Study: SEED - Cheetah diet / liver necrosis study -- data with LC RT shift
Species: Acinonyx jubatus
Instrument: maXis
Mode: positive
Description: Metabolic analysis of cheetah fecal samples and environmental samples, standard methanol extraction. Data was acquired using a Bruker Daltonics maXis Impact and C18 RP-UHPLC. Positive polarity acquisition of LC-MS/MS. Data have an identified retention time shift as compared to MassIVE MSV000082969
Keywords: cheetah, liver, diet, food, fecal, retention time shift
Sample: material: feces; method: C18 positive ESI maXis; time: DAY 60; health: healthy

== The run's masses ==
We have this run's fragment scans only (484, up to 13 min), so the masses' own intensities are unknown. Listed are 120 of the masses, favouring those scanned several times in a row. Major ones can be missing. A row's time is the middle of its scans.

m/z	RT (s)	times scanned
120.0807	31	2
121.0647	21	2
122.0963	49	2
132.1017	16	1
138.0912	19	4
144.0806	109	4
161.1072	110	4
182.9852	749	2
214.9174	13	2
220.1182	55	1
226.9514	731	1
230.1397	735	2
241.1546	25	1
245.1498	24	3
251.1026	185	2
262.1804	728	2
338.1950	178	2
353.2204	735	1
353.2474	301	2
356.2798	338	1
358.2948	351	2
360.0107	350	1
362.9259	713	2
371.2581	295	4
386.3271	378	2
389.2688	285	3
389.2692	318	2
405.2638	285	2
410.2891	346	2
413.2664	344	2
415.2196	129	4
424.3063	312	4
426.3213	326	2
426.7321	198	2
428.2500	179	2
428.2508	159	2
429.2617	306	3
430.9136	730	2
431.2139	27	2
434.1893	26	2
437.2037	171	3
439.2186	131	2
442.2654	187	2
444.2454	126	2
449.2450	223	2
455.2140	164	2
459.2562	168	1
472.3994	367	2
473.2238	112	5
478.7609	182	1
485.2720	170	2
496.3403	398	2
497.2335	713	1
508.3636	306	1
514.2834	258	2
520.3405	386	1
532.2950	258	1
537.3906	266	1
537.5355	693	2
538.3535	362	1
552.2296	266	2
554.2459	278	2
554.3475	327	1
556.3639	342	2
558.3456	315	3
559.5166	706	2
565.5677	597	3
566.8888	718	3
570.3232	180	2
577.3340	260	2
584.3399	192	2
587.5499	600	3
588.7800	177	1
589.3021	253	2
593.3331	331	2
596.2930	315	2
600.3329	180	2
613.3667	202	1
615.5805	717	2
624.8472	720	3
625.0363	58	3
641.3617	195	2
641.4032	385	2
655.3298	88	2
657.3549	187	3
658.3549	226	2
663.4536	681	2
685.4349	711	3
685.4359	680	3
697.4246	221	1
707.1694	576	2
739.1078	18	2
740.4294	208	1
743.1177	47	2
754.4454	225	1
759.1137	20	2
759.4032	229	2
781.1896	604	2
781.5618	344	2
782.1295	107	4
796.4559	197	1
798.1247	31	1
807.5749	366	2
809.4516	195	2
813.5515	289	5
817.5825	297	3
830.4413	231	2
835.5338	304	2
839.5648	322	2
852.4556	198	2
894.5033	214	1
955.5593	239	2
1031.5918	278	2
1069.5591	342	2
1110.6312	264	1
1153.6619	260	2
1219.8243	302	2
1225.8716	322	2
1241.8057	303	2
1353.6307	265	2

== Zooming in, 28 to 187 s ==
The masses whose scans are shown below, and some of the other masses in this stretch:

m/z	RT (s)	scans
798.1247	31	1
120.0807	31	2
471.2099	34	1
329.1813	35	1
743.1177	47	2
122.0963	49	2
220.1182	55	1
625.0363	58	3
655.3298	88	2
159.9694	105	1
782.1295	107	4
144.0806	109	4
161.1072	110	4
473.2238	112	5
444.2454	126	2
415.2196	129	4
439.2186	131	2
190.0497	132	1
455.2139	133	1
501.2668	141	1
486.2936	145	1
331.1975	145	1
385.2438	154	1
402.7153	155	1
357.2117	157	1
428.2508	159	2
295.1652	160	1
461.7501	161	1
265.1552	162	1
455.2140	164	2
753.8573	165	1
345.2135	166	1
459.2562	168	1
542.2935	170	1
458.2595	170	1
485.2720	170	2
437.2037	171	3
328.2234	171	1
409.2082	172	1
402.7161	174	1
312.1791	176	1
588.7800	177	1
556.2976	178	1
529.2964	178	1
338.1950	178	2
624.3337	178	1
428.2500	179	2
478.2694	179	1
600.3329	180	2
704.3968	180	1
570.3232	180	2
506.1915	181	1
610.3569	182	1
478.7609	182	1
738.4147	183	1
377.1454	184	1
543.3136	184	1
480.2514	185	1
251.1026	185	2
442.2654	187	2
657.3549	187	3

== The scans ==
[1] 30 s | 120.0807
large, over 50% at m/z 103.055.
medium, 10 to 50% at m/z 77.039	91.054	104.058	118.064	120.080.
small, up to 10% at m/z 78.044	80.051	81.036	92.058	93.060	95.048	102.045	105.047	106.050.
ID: The ion is C8H10N+. This scan alone may not settle the call.
Fragment ions: 77.039 C6H5+ (loss of C2H5N); 91.054 C7H7+ (loss of CH3N); 103.055 C8H7+ (loss of NH3); 120.080 C8H10N+ precursor

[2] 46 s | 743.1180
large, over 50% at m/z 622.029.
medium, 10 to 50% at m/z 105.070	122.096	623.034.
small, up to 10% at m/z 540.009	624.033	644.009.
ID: Fragments with one fitting formula: 122.096 C8H12N+, 105.070 C8H9+.

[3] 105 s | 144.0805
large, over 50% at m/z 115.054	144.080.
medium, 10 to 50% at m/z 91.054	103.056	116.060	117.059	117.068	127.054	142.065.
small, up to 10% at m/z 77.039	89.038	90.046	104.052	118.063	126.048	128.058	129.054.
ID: The ion is C10H10N+. Class: Indoles and derivatives. This scan alone may not settle the call.
Fragment ions: 77.039 C6H5+ (loss of C4H5N); 89.038 C7H5+ (loss of C3H5N); 91.054 C7H7+ (loss of C3H3N); 115.054 C9H7+ (loss of CH3N); 127.054 C10H7+ (loss of NH3); 144.080 C10H10N+ precursor

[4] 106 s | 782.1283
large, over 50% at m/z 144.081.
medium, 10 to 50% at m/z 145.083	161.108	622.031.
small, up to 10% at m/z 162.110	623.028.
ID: Fragments with one fitting formula: 161.108 C10H13N2+, 144.081 C10H10N+.

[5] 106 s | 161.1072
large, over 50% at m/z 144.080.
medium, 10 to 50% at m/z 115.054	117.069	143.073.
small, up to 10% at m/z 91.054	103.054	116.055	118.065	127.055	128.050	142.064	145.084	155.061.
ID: [M+H]+ of C10H12N2, probably Tryptamine, NCCc1c[nH]c2ccccc12. Class: Indoles and derivatives.
Fragment ions: 91.054 C7H7+ (loss of C3H6N2); 103.054 C8H7+ (loss of C2H6N2); 115.054 C9H7+ (loss of CH6N2); 118.065 C8H8N+ (loss of C2H5N); 143.073 C10H9N+•; 144.080 C10H10N+ (loss of NH3)
Chance of each structure for C10H12N2 [M+H]+: Tryptamine, NCCc1c[nH]c2ccccc12: 0.83; none of these: 0.17

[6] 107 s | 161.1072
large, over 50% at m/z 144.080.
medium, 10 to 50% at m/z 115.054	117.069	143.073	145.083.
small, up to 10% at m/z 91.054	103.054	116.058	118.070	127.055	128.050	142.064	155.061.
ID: [M+H]+ of C10H12N2, probably Tryptamine, NCCc1c[nH]c2ccccc12. Class: Indoles and derivatives.
Fragment ions: 91.054 C7H7+ (loss of C3H6N2); 103.054 C8H7+ (loss of C2H6N2); 115.054 C9H7+ (loss of CH6N2); 117.069 C9H9+ (loss of CH4N2); 143.073 C10H9N+•; 144.080 C10H10N+ (loss of NH3)
Chance of each structure for C10H12N2 [M+H]+: Tryptamine, NCCc1c[nH]c2ccccc12: 0.83; none of these: 0.17

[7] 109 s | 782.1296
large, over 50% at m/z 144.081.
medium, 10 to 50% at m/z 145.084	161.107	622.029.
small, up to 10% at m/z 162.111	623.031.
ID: Fragments with one fitting formula: 161.107 C10H13N2+, 144.081 C10H10N+.

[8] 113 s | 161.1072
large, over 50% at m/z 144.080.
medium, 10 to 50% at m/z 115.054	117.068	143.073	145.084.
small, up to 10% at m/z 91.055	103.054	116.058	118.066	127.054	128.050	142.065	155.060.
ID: [M+H]+ of C10H12N2, probably Tryptamine, NCCc1c[nH]c2ccccc12. Class: Indoles and derivatives.
Fragment ions: 91.055 C7H7+ (loss of C3H6N2); 103.054 C8H7+ (loss of C2H6N2); 115.054 C9H7+ (loss of CH6N2); 118.066 C8H8N+ (loss of C2H5N); 143.073 C10H9N+•; 144.080 C10H10N+ (loss of NH3)
Chance of each structure for C10H12N2 [M+H]+: Tryptamine, NCCc1c[nH]c2ccccc12: 0.83; none of these: 0.17

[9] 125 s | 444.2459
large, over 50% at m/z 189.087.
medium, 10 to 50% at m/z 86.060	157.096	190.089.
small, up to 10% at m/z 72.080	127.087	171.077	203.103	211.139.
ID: C19H34N5O7+; most likely C19H33N5O7 as [M+H]+. No structure assigned. Class: Carboxylic acids and derivatives.
Fragment ions: 72.080 C4H10N+; 86.060 C4H8NO+; 127.087 C6H11N2O+; 189.087 C7H13N2O4+; 203.103 C8H15N2O4+; 211.139 C6H19N4O4+

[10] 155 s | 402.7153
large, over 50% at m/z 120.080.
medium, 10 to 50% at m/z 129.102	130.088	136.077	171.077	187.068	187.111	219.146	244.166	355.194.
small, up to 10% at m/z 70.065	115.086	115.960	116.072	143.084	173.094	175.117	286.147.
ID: Fragments with one fitting formula: 120.080 C8H10N+, 70.065 C4H8N+. Commonly read as 120.080 (phenylalanine immonium), though other structures fit.

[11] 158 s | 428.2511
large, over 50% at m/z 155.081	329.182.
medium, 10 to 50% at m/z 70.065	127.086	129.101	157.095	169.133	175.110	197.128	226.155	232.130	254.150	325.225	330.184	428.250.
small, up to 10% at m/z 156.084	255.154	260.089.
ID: [M+H]+ of C19H33N5O6; probably CC(C)C(N)C(=O)N1CCCC1C(=O)NCC(=O)NC(C(=O)NCC(=O)O)C(C)C or a near isomer. Class: Polypeptides.
Fragment ions: 70.065 C4H8N+; 127.086 C6H11N2O+; 129.101 C6H13N2O+; 155.081 C7H11N2O2+; 169.133 C9H17N2O+; 175.110 C10H13N3+•; 197.128 C10H17N2O2+; 226.155 C11H20N3O2+; 232.130 C9H18N3O4+; 254.150 C12H20N3O3+; 260.089 C9H14N3O6+; 329.182 C14H25N4O5+ (loss of C5H9NO); 428.250 C19H34N5O6+ precursor

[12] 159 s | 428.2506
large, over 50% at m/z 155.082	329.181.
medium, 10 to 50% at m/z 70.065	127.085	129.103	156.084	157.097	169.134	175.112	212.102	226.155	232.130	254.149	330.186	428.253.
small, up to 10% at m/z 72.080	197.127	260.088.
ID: [M+H]+ of C19H33N5O6; probably CC(C)C(N)C(=O)N1CCCC1C(=O)NCC(=O)NC(C(=O)NCC(=O)O)C(C)C or a near isomer. Class: Polypeptides.
Fragment ions: 70.065 C4H8N+; 72.080 C4H10N+; 155.082 C7H11N2O2+; 157.097 C7H13N2O2+; 169.134 C9H17N2O+; 175.112 C12H15O+; 212.102 C9H14N3O3+; 226.155 C11H20N3O2+; 232.130 C9H18N3O4+; 254.149 C12H20N3O3+; 260.088 C9H14N3O6+; 329.181 C14H25N4O5+ (loss of C5H9NO); 428.253 C19H34N5O6+ precursor

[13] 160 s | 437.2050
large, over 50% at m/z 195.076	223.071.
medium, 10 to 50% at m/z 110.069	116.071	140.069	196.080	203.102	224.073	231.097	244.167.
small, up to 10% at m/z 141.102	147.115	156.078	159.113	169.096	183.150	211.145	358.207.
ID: Fragments with one fitting formula: 159.113 C7H15N2O2+, 141.102 C7H13N2O+, 116.071 C5H10NO2+.

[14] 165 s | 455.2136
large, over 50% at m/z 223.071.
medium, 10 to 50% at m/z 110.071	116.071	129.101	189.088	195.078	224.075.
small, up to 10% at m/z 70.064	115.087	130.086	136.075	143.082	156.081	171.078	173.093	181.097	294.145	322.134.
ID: Fragments with one fitting formula: 156.081 C11H10N+, 143.082 C6H11N2O2+, 136.075 C8H10NO+, 116.071 C5H10NO2+, 110.071 C5H8N3+.

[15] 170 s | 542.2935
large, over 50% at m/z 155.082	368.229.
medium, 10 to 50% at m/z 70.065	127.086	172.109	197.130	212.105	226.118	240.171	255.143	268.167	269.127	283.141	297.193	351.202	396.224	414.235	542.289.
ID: Fragments with one fitting formula: 127.086 C6H11N2O+, 70.065 C4H8N+. Commonly read as 70.065 (proline immonium), though other structures fit.

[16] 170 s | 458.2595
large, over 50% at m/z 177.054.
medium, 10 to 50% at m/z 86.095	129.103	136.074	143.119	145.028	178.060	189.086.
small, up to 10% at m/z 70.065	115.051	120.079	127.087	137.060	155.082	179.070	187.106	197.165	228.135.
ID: Fragments with one fitting formula: 155.082 C7H11N2O2+, 129.103 C6H13N2O+, 127.087 C6H11N2O+, 70.065 C4H8N+.

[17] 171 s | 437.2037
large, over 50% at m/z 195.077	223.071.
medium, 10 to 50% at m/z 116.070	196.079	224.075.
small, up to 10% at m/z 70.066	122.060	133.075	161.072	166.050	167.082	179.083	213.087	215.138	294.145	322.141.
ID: Best ion formula, uncertain: C20H29N4O7+.
Fragment ions: 116.070 C5H10NO2+; 167.082 C8H11N2O2+; 195.077 C9H11N2O3+; 223.071 C10H11N2O4+; 294.145 C14H20N3O4+

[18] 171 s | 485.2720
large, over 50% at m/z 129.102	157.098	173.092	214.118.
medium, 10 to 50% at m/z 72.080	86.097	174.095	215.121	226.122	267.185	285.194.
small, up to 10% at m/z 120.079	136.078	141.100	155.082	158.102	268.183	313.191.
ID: C21H37N6O7+; most likely C21H36N6O7 as [M+H]+. No structure assigned.
Fragment ions: 72.080 C4H10N+; 86.097 C5H12N+; 129.102 C6H13N2O+; 155.082 C7H11N2O2+; 157.098 C7H13N2O2+; 173.092 C7H13N2O3+; 214.118 C9H16N3O3+; 226.122 C15H16NO+; 267.185 C18H23N2+; 313.191 C19H25N2O2+
Chance of each structure for C21H36N6O7 [M+H]+: CC(C)C(NC(=O)CN)C(=O)NCC(=O)NC(C(=O)N1CCCC1C(=O)NCC(=O)O)C(C)C (in silico): 0.19; none of these: 0.81

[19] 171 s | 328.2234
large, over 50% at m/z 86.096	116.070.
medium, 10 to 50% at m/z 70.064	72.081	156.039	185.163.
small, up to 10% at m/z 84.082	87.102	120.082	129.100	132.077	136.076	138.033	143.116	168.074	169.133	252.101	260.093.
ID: C16H30N3O4+; most likely C16H29N3O4 as [M+H]+. No structure assigned. Class: Carboxylic acids and derivatives.
Fragment ions: 70.064 C4H8N+; 72.081 C4H10N+; 86.096 C5H12N+; 116.070 C5H10NO2+; 132.077 C4H10N3O2+; 136.076 C8H10NO+; 156.039 C5H6N3O3+
Chance of each structure for C16H29N3O4 [M+H]+: Ile-Val-Pro, CCC(C)C(N)C(=O)NC(C(=O)N1CCCC1C(=O)O)C(C)C: 0.10; Val-Ile-Pro, CCC(C)C(NC(=O)C(N)C(C)C)C(=O)N1CCCC1C(=O)O: 0.08; Leu-Val-Pro, CC(C)CC(N)C(=O)NC(C(=O)N1CCCC1C(=O)O)C(C)C: 0.06; Val-Leu-Pro, CC(C)CC(NC(=O)C(N)C(C)C)C(=O)N1CCCC1C(=O)O: 0.04; none of these: 0.72

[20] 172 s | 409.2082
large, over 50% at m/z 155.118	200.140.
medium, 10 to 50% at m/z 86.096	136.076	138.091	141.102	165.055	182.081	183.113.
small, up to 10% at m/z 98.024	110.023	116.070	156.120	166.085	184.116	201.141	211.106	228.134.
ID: Tentatively Asn-Leu-Tyr, CC(C)CC(NC(=O)C(N)CC(N)=O)C(=O)NC(Cc1ccc(O)cc1)C(=O)O or a related isomer (C19H28N4O6, [M+H]+). Class: Polypeptides.
Fragment ions: 86.096 C5H12N+; 98.024 C4H4NO2+; 110.023 C5H4NO2+; 116.070 C5H10NO2+; 136.076 C8H10NO+; 138.091 C8H12NO+; 141.102 C7H13N2O+; 155.118 C8H15N2O+; 165.055 C9H9O3+; 166.085 C9H12NO2+; 182.081 C9H12NO3+; 183.113 C9H15N2O2+; 200.140 C9H18N3O2+; 228.134 C10H18N3O3+
Chance of each structure for C19H28N4O6 [M+H]+: Asn-Leu-Tyr, CC(C)CC(NC(=O)C(N)CC(N)=O)C(=O)NC(Cc1ccc(O)cc1)C(=O)O: 0.42; Asn-Ile-Tyr, CCC(C)C(NC(=O)C(N)CC(N)=O)C(=O)NC(Cc1ccc(O)cc1)C(=O)O: 0.10; none of these: 0.48

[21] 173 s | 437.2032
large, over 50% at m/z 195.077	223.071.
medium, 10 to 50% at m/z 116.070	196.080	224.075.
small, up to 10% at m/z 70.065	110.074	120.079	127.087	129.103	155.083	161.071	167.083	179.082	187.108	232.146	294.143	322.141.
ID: Best ion formula, uncertain: C20H29N4O7+.
Fragment ions: 116.070 C5H10NO2+; 129.103 C6H13N2O+; 195.077 C9H11N2O3+; 223.071 C10H11N2O4+

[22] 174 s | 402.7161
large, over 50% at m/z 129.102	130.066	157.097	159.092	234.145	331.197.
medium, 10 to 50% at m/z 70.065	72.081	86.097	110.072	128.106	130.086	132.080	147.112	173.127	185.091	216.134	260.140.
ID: Fragments with one fitting formula: 157.097 C7H13N2O2+, 147.112 C6H15N2O2+, 132.080 C9H10N+, 86.097 C5H12N+, 72.081 C4H10N+, 70.065 C4H8N+. Commonly read as 86.097 (leucine or isoleucine immonium), 70.065 (proline immonium), though other structures fit.

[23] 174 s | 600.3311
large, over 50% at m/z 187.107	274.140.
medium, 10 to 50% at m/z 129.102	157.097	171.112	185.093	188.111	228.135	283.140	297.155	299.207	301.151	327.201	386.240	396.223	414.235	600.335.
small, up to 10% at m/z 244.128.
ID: Fragments with one fitting formula: 157.097 C7H13N2O2+, 129.102 C6H13N2O+.

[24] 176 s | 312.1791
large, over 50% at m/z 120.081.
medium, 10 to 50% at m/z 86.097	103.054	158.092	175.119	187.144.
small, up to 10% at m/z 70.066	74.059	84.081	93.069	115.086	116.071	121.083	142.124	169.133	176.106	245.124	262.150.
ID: Fragments with one fitting formula: 120.081 C8H10N+, 116.071 C5H10NO2+, 115.086 C5H11N2O+, 103.054 C8H7+, 86.097 C5H12N+. Commonly read as 120.081 (phenylalanine immonium), though other structures fit.

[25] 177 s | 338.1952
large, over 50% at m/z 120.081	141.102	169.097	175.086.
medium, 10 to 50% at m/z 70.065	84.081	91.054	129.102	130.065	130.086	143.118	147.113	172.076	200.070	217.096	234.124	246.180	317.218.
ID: Fragments with one fitting formula: 147.113 C6H15N2O2+, 143.118 C7H15N2O+, 141.102 C7H13N2O+, 130.086 C6H12NO2+, 130.065 C9H8N+, 129.102 C6H13N2O+, 120.081 C8H10N+, 91.054 C7H7+, 84.081 C5H10N+, 70.065 C4H8N+. Commonly read as 130.065 (indole methylene), 120.081 (phenylalanine immonium), 91.054 (benzyl or tropylium), though other structures fit.

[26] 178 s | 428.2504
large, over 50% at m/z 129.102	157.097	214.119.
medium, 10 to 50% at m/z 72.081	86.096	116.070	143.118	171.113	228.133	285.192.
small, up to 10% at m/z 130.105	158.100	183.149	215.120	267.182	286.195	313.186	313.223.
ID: Tentatively CC(C)C(NC(=O)CN)C(=O)NCC(=O)NC(C(=O)N1CCCC1C(=O)O)C(C)C or a related isomer (C19H33N5O6, [M+H]+). Class: Polypeptides.
Fragment ions: 72.081 C4H10N+; 86.096 C5H12N+; 116.070 C5H10NO2+; 129.102 C6H13N2O+; 143.118 C7H15N2O+; 157.097 C7H13N2O2+; 171.113 C8H15N2O2+; 183.149 C10H19N2O+; 214.119 C9H16N3O3+; 228.133 C10H18N3O3+; 267.182 C13H23N4O2+; 285.192 C13H25N4O3+

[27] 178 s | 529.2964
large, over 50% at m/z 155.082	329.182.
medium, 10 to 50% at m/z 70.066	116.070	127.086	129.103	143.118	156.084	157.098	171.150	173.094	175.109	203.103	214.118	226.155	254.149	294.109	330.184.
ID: Fragments with one fitting formula: 171.150 C9H19N2O+, 157.098 C7H13N2O2+, 155.082 C7H11N2O2+, 143.118 C7H15N2O+, 127.086 C6H11N2O+, 116.070 C5H10NO2+, 70.066 C4H8N+.

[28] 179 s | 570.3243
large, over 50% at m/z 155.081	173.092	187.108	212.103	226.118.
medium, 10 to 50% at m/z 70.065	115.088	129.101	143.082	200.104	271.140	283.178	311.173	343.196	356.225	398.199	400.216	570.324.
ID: Best ion formula, uncertain: C25H44N7O8+.
Fragment ions: 70.065 C4H8N+; 129.101 C6H13N2O+; 143.082 C6H11N2O2+; 155.081 C7H11N2O2+; 173.092 C7H13N2O3+; 187.108 C8H15N2O3+; 212.103 C9H14N3O3+; 226.118 C10H16N3O3+; 271.140 C11H19N4O4+; 356.225 C11H30N7O6+; 398.199 C12H28N7O8+; 400.216 C12H30N7O8+; 570.324 C25H44N7O8+ precursor

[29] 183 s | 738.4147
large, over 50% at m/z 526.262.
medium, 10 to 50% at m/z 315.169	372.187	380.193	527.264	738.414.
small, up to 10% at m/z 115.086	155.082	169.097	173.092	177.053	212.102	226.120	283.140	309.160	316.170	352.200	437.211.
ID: Formula candidates: C35H61N3NaO12+, score 0.55. The first would be C35H61N3O12 as [M+Na]+. Assuming C35H61N3NaO12+: fragment formulas: 437.211 C16H34N2NaO10+, 372.187 C14H30NO10+, 352.200 C19H27N3NaO2+, 309.160 C19H21N2O2+, 283.140 C15H20N2NaO2+, 226.120 C13H17NNaO+, 173.092 C7H13N2O3+, 169.097 C8H13N2O2+.

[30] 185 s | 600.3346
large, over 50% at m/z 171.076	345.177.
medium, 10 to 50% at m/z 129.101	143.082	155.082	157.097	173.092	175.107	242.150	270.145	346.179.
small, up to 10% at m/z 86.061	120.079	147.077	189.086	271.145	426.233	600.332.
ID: C26H46N7O9+; most likely C26H45N7O9 as [M+H]+. No structure assigned.
Fragment ions: 86.061 C4H8NO+; 129.101 C6H13N2O+; 143.082 C6H11N2O2+; 147.077 C5H11N2O3+; 157.097 C7H13N2O2+; 171.076 C7H11N2O3+; 173.092 C7H13N2O3+; 175.107 C7H15N2O3+; 242.150 C11H20N3O3+; 345.177 C14H25N4O6+; 426.233 C19H32N5O6+; 600.332 C26H46N7O9+ precursor

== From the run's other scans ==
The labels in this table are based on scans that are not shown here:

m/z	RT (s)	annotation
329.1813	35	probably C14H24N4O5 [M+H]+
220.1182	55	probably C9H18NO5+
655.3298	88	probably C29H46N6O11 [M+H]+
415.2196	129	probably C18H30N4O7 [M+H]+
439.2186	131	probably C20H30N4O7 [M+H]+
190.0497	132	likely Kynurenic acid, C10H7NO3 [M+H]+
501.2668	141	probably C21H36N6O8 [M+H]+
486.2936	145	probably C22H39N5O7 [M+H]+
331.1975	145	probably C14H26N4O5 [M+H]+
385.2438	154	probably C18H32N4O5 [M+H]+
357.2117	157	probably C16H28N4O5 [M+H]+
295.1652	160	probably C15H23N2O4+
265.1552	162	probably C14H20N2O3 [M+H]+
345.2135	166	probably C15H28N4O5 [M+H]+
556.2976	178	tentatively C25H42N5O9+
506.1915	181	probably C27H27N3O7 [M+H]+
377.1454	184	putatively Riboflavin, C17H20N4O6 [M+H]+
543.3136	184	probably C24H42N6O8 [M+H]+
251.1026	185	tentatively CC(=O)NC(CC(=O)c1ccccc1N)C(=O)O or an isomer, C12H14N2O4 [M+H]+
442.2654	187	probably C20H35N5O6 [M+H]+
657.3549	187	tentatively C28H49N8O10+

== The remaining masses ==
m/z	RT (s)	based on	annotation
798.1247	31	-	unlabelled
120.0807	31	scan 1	probably C8H10N+
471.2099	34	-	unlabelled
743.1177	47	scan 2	unlabelled
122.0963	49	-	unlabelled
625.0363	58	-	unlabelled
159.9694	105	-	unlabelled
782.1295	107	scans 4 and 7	unlabelled
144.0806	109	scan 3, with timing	probably [M+H-NH3]+ of the molecule that gives 161.1072 (likely Tryptamine)
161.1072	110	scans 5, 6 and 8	likely Tryptamine, C10H12N2 [M+H]+
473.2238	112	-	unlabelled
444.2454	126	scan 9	probably C19H33N5O7 [M+H]+
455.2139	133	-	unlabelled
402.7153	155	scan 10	unlabelled
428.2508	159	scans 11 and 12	likely CC(C)C(N)C(=O)N1CCCC1C(=O)NCC(=O)NC(C(=O)NCC(=O)O)C(C)C or an isomer, C19H33N5O6 [M+H]+
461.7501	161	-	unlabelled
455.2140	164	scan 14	unlabelled
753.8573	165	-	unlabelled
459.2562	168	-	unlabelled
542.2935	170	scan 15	unlabelled
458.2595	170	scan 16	unlabelled
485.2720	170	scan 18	probably C21H36N6O7 [M+H]+
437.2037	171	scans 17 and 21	tentatively C20H29N4O7+
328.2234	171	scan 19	probably C16H29N3O4 [M+H]+
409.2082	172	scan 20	tentatively Asn-Leu-Tyr or an isomer, C19H28N4O6 [M+H]+
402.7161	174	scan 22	unlabelled
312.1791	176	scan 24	unlabelled
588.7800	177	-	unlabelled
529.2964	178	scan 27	unlabelled
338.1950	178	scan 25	unlabelled
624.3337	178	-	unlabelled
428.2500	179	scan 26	tentatively CC(C)C(NC(=O)CN)C(=O)NCC(=O)NC(C(=O)N1CCCC1C(=O)O)C(C)C or an isomer, C19H33N5O6 [M+H]+
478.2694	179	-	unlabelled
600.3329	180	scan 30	probably C26H45N7O9 [M+H]+
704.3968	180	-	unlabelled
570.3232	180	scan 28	tentatively C25H44N7O8+
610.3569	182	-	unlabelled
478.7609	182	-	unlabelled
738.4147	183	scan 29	unlabelled
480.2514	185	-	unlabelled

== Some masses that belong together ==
- At 110 s, 2 masses probably come from one molecule, likely Tryptamine (C10H12N2): 161.1072 [M+H]+ and 144.0806 [M+H-NH3]+.